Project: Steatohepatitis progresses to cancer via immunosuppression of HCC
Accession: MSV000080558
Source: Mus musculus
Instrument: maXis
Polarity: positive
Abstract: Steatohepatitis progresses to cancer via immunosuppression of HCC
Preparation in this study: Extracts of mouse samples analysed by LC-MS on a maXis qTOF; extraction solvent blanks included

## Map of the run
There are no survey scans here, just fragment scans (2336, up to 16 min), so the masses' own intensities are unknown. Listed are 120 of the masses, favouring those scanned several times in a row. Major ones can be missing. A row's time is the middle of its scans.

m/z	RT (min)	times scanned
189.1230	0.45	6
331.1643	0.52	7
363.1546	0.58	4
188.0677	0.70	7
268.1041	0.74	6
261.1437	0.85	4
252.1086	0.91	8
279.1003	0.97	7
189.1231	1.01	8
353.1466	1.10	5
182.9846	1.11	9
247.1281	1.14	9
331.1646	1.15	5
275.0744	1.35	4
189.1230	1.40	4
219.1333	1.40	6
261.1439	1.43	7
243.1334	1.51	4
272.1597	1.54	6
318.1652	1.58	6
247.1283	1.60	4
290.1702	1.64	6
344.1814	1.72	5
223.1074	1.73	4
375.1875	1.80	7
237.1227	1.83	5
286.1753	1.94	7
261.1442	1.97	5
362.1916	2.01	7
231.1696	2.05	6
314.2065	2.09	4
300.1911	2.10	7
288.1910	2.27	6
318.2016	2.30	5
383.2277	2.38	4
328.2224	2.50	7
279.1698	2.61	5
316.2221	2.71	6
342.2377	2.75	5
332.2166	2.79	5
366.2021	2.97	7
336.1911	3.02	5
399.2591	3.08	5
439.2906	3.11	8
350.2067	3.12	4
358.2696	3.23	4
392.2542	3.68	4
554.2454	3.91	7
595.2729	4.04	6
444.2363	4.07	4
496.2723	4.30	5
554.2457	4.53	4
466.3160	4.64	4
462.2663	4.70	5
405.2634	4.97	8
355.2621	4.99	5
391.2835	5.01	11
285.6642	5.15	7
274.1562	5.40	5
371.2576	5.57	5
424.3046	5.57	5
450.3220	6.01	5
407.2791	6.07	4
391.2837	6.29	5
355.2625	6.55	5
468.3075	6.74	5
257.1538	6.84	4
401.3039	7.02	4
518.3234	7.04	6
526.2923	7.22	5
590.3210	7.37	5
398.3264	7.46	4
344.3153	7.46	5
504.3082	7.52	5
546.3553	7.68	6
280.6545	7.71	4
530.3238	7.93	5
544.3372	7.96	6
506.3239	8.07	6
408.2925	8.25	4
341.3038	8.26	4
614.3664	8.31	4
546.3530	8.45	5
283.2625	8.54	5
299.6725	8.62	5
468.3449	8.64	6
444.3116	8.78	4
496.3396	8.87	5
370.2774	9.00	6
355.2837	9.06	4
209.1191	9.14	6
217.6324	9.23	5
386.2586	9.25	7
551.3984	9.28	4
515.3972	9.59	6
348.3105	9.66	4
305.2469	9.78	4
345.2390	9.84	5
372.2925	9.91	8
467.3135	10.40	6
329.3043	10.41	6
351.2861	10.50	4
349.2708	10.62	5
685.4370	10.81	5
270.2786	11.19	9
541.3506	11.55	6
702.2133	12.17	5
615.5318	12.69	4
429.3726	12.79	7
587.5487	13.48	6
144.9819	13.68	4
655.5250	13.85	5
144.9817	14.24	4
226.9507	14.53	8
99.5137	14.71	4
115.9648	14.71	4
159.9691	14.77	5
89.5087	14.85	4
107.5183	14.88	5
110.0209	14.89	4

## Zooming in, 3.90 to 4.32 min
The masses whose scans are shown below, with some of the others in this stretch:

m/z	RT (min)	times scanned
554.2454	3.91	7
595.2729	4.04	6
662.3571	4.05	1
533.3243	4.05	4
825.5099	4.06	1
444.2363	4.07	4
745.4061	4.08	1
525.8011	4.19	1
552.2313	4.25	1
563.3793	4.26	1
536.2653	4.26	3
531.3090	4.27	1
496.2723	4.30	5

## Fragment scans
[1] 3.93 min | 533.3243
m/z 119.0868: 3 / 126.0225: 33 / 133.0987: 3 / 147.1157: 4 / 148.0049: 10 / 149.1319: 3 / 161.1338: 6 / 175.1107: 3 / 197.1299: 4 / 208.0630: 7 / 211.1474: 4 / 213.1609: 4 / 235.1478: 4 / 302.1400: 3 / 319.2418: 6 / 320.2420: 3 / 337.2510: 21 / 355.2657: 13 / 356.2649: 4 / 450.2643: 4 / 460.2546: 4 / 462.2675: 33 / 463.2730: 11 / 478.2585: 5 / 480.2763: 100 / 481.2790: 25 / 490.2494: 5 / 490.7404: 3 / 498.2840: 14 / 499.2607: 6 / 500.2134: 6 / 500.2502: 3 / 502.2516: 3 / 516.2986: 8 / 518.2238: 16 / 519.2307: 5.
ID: Peaks explained: 516.2986 C26H46NO7S+, 480.2763 C26H42NO5S+, 462.2675 C26H40NO4S+, 355.2657 C21H39O2S+, 337.2510 C16H37N2O3S+, 126.0225 C2H8NO3S+. [M+NH4]+ of C26H45NO7S; a weak lead is taurohyocholic acid, CC(CCC(=O)NCCS(=O)(=O)O)C1CCC2C3C(O)C(O)C4CC(O)CCC4(C)C3CCC12C or something close to it. Estimated probability 0.56. Likely class: Steroids and steroid derivatives.
Possible structures for C26H45NO7S [M+NH4]+ (probability): taurohyocholic acid, CC(CCC(=O)NCCS(=O)(=O)O)C1CCC2C3C(O)C(O)C4CC(O)CCC4(C)C3CCC12C (0.14) | other (0.86)

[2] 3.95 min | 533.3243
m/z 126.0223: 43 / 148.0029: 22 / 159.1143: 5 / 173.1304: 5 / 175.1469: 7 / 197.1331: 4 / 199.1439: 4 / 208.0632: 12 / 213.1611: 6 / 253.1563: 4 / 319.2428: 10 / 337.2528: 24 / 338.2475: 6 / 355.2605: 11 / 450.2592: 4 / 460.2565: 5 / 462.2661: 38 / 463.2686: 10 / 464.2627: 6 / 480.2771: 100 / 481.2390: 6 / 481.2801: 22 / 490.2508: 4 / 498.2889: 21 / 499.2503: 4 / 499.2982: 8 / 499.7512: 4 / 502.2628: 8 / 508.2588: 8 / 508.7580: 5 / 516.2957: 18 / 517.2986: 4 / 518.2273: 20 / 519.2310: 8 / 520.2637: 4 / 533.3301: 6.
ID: Peaks explained: 498.2889 C26H44NO6S+, 480.2771 C26H42NO5S+, 462.2661 C26H40NO4S+, 355.2605 C19H35N2O4+, 338.2475 C23H32NO+, 126.0223 C2H8NO3S+. Ion C26H49N2O7S+, likely [M+NH4]+ of C26H45NO7S; structure open. Estimated probability 0.79. Likely class: Steroids and steroid derivatives.
Possible structures for C26H45NO7S [M+NH4]+ (probability): CC(CCC(=O)NCCS(=O)(=O)O)C1CCC2C3(O)CCC4CC(O)CCC4(C)C3CC(O)C12C (0.07) | taurohyocholic acid, CC(CCC(=O)NCCS(=O)(=O)O)C1CCC2C3C(O)C(O)C4CC(O)CCC4(C)C3CCC12C (0.04) | other (0.89)

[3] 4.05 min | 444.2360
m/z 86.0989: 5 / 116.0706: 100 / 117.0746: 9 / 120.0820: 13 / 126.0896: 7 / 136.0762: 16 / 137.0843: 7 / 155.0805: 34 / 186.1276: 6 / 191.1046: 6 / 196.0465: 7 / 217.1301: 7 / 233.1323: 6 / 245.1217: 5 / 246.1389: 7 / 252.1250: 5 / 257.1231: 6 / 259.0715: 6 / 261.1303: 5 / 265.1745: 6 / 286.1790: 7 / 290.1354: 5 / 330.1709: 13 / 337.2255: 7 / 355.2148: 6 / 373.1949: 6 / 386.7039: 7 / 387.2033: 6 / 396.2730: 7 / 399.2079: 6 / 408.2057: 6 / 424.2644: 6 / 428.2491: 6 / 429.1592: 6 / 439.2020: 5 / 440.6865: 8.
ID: Low-mass fragments fit 136.0762 C8H10NO+, 116.0706 C5H10NO2+.

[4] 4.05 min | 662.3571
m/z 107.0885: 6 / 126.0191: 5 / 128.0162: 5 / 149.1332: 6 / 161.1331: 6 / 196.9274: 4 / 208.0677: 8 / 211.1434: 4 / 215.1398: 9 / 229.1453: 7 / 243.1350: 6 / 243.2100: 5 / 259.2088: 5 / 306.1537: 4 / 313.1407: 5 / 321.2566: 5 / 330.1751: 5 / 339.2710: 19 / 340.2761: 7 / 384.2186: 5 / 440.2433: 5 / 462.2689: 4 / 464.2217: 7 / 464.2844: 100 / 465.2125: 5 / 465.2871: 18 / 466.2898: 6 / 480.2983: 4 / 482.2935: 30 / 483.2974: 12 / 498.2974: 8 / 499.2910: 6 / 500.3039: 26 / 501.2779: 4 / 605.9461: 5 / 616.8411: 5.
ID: Fragment formulas: 500.3039 C26H46NO6S+, 499.2910 C26H43O9+, 482.2935 C26H44NO5S+, 339.2710 C21H39OS+, 161.1331 C12H17+, 149.1332 C11H17+. Ion C32H56NO11S+, likely [M+H]+ of C32H55NO11S; structure open. Estimated probability 0.74. Likely class: Steroids and steroid derivatives.
Possible structures for C32H55NO11S [M+H]+ (probability): CC(CCC(=O)NCCS(=O)(=O)O)C1CCC2C3C(O)CC4CC(OC5OC(CO)C(O)C(O)C5O)CCC4(C)C3CCC12C (in silico) (0.13) | CC(CCC(=O)NCCS(=O)(=O)O)C1CCC2C3CCC4CC(OC5OC(CO)C(O)C(O)C5O)CCC4(C)C3CC(O)C12C (in silico) (0.04) | other (0.83)

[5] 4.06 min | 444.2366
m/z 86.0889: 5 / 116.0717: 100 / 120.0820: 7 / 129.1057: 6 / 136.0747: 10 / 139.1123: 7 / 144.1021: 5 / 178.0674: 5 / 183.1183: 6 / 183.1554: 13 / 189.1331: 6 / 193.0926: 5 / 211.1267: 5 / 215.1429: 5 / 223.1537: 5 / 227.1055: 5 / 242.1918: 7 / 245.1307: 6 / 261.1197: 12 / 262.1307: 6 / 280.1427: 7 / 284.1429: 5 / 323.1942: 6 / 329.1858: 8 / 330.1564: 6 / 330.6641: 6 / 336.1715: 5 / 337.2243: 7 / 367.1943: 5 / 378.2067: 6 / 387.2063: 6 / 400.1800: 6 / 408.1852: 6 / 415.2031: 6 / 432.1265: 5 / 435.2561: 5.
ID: Assigned product ions: 378.2067 C24H28NO3+, 223.1537 C10H23O5+, 144.1021 C7H14NO2+, 139.1123 C9H15O+. Ion formula probably C25H34NO6+.

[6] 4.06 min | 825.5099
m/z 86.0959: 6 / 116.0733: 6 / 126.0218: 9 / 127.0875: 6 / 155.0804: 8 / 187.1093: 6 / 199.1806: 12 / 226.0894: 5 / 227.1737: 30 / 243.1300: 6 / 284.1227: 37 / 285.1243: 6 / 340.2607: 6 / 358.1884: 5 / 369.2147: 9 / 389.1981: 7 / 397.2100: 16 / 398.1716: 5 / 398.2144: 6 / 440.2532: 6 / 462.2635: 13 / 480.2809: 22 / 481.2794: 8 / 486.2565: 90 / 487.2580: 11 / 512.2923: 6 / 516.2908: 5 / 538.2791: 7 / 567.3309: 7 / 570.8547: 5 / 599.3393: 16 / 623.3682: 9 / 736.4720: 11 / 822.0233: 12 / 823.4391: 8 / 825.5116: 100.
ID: Fragment formulas: 599.3393 C27H47N6O9+, 486.2565 C21H36N5O8+, 227.1737 C8H19N8+. Ion formula probably C39H69N8O11+. Estimated probability 0.76.

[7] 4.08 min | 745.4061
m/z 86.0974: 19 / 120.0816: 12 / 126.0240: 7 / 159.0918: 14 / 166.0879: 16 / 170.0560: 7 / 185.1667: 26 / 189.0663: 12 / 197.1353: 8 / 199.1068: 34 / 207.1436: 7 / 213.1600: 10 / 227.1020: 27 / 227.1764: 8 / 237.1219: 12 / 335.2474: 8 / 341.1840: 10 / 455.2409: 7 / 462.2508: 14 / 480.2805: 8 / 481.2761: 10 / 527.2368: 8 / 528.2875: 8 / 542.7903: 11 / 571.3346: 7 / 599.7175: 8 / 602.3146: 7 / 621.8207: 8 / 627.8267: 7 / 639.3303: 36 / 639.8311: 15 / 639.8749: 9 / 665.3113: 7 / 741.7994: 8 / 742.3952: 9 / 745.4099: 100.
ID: Low-mass fragments fit 170.0560 C6H8N3O3+, 159.0918 C10H11N2+, 120.0816 C8H10N+.

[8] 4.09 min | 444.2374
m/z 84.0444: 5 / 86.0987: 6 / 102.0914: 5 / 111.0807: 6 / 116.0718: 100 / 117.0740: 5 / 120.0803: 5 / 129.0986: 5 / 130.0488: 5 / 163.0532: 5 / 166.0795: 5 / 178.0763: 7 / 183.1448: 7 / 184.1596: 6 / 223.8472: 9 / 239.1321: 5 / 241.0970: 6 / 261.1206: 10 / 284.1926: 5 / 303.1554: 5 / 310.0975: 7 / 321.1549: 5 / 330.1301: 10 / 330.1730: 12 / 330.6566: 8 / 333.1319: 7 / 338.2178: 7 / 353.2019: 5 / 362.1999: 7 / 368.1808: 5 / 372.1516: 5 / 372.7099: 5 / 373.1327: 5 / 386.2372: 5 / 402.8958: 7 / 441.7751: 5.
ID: Assigned product ions: 333.1319 C18H21O6+, 111.0807 C7H11O+. Ion formula probably C25H34NO6+.

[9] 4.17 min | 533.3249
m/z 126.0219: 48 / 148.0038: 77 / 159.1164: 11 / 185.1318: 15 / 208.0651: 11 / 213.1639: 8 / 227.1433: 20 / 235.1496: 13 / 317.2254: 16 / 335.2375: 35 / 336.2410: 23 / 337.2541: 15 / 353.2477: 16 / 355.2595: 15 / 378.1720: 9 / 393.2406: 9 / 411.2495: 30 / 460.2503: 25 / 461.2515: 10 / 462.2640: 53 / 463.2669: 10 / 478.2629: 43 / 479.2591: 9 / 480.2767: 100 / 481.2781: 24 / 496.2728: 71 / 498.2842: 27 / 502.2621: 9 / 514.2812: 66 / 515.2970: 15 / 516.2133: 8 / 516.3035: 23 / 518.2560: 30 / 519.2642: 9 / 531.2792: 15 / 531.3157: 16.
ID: Peaks explained: 480.2767 C26H42NO5S+, 411.2495 C21H35N2O6+, 227.1433 C16H19O+, 126.0219 C2H8NO3S+. [M+NH4]+ of C26H45NO7S; a weak lead is Taurocholic acid, CC(CCC(=O)NCCS(=O)(=O)O)C1CCC2C3C(O)CC4CC(O)CCC4(C)C3CC(O)C12C or something close to it. Estimated probability 0.66.

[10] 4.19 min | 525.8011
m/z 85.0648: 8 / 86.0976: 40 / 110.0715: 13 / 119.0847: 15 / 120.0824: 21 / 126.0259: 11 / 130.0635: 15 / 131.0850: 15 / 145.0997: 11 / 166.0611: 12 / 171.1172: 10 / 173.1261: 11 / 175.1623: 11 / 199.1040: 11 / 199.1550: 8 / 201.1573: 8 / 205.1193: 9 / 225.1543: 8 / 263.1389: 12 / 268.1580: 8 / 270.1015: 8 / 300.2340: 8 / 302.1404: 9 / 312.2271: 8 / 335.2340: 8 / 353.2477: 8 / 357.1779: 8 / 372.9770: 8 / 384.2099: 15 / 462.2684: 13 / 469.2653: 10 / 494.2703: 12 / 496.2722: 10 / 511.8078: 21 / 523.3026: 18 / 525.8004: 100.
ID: Low-mass fragments fit 171.1172 C13H15+, 131.0850 C10H11+, 85.0648 C5H9O+.

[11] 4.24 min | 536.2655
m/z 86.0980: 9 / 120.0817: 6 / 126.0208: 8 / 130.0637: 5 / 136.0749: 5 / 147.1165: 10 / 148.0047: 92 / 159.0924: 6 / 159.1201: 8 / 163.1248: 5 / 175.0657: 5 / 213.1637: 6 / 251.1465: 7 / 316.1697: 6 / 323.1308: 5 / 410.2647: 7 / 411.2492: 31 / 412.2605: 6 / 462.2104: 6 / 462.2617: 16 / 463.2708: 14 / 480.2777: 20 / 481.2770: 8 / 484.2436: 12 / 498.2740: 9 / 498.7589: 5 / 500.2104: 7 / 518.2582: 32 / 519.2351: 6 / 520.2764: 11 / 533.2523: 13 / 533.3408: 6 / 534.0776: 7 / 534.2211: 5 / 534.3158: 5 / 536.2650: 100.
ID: Fragments: 411.2492 C24H36NaO4+, 148.0047 C2H7NNaO3S+, 147.1165 C11H15+. Ion C26H43NNaO7S+, likely [M+Na]+ of C26H43NO7S; structure open. Estimated probability 0.76. Likely class: Steroids and steroid derivatives.

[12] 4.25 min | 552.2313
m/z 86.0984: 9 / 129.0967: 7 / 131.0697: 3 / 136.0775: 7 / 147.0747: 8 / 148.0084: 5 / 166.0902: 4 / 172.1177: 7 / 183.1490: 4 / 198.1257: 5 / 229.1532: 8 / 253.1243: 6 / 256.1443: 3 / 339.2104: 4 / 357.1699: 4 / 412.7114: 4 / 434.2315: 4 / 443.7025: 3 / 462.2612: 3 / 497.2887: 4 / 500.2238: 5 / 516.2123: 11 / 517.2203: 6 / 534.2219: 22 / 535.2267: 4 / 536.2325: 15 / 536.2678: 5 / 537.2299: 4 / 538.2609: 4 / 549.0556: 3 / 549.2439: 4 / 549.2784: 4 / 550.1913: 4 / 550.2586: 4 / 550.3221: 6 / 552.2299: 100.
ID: Mass differences fit H2O to 534.2219, 2 H2O to 516.2123.

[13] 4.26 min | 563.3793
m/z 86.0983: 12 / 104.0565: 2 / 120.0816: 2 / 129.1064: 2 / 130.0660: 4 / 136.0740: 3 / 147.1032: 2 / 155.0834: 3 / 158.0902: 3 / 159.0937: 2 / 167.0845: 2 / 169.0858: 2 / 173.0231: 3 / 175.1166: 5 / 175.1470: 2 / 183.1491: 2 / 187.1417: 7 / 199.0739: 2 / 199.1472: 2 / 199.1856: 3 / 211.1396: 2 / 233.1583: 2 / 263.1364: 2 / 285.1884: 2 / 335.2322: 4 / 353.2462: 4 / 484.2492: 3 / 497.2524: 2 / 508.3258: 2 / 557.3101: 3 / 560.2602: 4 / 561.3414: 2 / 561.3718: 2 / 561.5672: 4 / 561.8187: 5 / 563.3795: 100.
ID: Ion formula probably C30H51N4O6+. Another ion of the same compound would help confirm this.

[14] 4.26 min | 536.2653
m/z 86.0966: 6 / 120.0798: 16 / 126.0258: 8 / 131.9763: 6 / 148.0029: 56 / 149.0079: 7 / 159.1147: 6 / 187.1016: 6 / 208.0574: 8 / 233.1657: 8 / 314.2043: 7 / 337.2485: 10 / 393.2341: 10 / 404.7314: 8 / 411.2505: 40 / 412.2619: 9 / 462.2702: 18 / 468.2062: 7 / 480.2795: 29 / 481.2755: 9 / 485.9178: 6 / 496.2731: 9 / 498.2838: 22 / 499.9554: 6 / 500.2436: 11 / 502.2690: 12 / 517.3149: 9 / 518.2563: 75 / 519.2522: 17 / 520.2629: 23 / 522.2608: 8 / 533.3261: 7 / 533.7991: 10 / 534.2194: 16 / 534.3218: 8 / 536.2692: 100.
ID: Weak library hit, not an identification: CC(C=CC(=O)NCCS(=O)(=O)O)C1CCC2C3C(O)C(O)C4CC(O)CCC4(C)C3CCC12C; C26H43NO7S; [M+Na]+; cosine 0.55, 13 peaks. Mass differences fit H2O to 518.2563, 2 H2O to 500.2436. Low-mass fragments fit 86.0966 C5H12N+.

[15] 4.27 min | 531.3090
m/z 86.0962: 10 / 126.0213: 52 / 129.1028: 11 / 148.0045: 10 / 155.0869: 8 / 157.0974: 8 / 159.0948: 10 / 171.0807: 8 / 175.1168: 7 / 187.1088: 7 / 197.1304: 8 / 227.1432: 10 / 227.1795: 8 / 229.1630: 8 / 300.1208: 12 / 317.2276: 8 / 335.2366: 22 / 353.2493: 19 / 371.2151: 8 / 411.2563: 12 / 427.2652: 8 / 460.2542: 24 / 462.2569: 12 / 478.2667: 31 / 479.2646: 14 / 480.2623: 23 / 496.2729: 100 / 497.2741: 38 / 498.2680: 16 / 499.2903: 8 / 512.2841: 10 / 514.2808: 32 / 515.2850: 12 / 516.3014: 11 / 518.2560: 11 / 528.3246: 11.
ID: Comes out with scan 11, and together they fit one molecule, C26H43NO7S, as [M+Na]+ there and [M+NH4]+ here. That would make the ion C26H47N2O7S+.
Possible structures for C26H43NO7S [M+NH4]+ (probability): 7-oxo-taurodeoxycholate, CC(CCC(=O)NCCS(=O)(=O)O)C1CCC2C3C(=O)CC4CC(O)CCC4(C)C3CC(O)C12C (0.22) | CC(CCC(=O)NCCS(=O)(=O)O)C1CCC2C3C(=CC(O)C12C)C1(C)CCC(O)CC1CC3O (0.04) | other (0.74)

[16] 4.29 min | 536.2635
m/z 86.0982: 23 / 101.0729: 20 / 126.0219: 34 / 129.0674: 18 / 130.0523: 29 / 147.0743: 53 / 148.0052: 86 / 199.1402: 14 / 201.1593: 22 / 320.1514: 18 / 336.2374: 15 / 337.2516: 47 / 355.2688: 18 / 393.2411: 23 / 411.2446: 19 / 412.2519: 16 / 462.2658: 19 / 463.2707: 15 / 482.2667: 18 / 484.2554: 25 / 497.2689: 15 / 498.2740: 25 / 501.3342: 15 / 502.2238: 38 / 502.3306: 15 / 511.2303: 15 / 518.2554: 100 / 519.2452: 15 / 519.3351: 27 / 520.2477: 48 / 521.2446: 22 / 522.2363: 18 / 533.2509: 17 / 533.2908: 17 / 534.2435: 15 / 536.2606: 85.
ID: Mass differences fit H2O to 518.2554, C2H2O3 to 462.2658.

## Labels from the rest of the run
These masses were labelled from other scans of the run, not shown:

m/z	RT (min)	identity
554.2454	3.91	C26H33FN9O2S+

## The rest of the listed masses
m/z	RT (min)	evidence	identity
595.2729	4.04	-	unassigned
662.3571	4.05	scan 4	probably C32H55NO11S [M+H]+
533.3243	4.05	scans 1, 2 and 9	tentatively taurohyocholic acid or an isomer, C26H45NO7S [M+NH4]+
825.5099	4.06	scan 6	tentatively C39H69N8O11+
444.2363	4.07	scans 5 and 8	tentatively C25H34NO6+
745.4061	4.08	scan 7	unassigned
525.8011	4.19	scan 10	unassigned
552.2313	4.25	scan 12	unassigned
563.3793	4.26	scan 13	tentatively C30H51N4O6+
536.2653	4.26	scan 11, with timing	probably [M+Na]+ of the molecule that gives 531.3090 (C26H43NO7S)
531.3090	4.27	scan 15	probably C26H43NO7S [M+NH4]+
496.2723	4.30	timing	probably [M+H-H2O]+ of the molecule that gives 531.3090 (C26H43NO7S)

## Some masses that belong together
- At 4.27 min, 3 masses probably come from one molecule, C26H43NO7S: 531.3090 [M+NH4]+, 536.2653 [M+Na]+ and 496.2723 [M+H-H2O]+.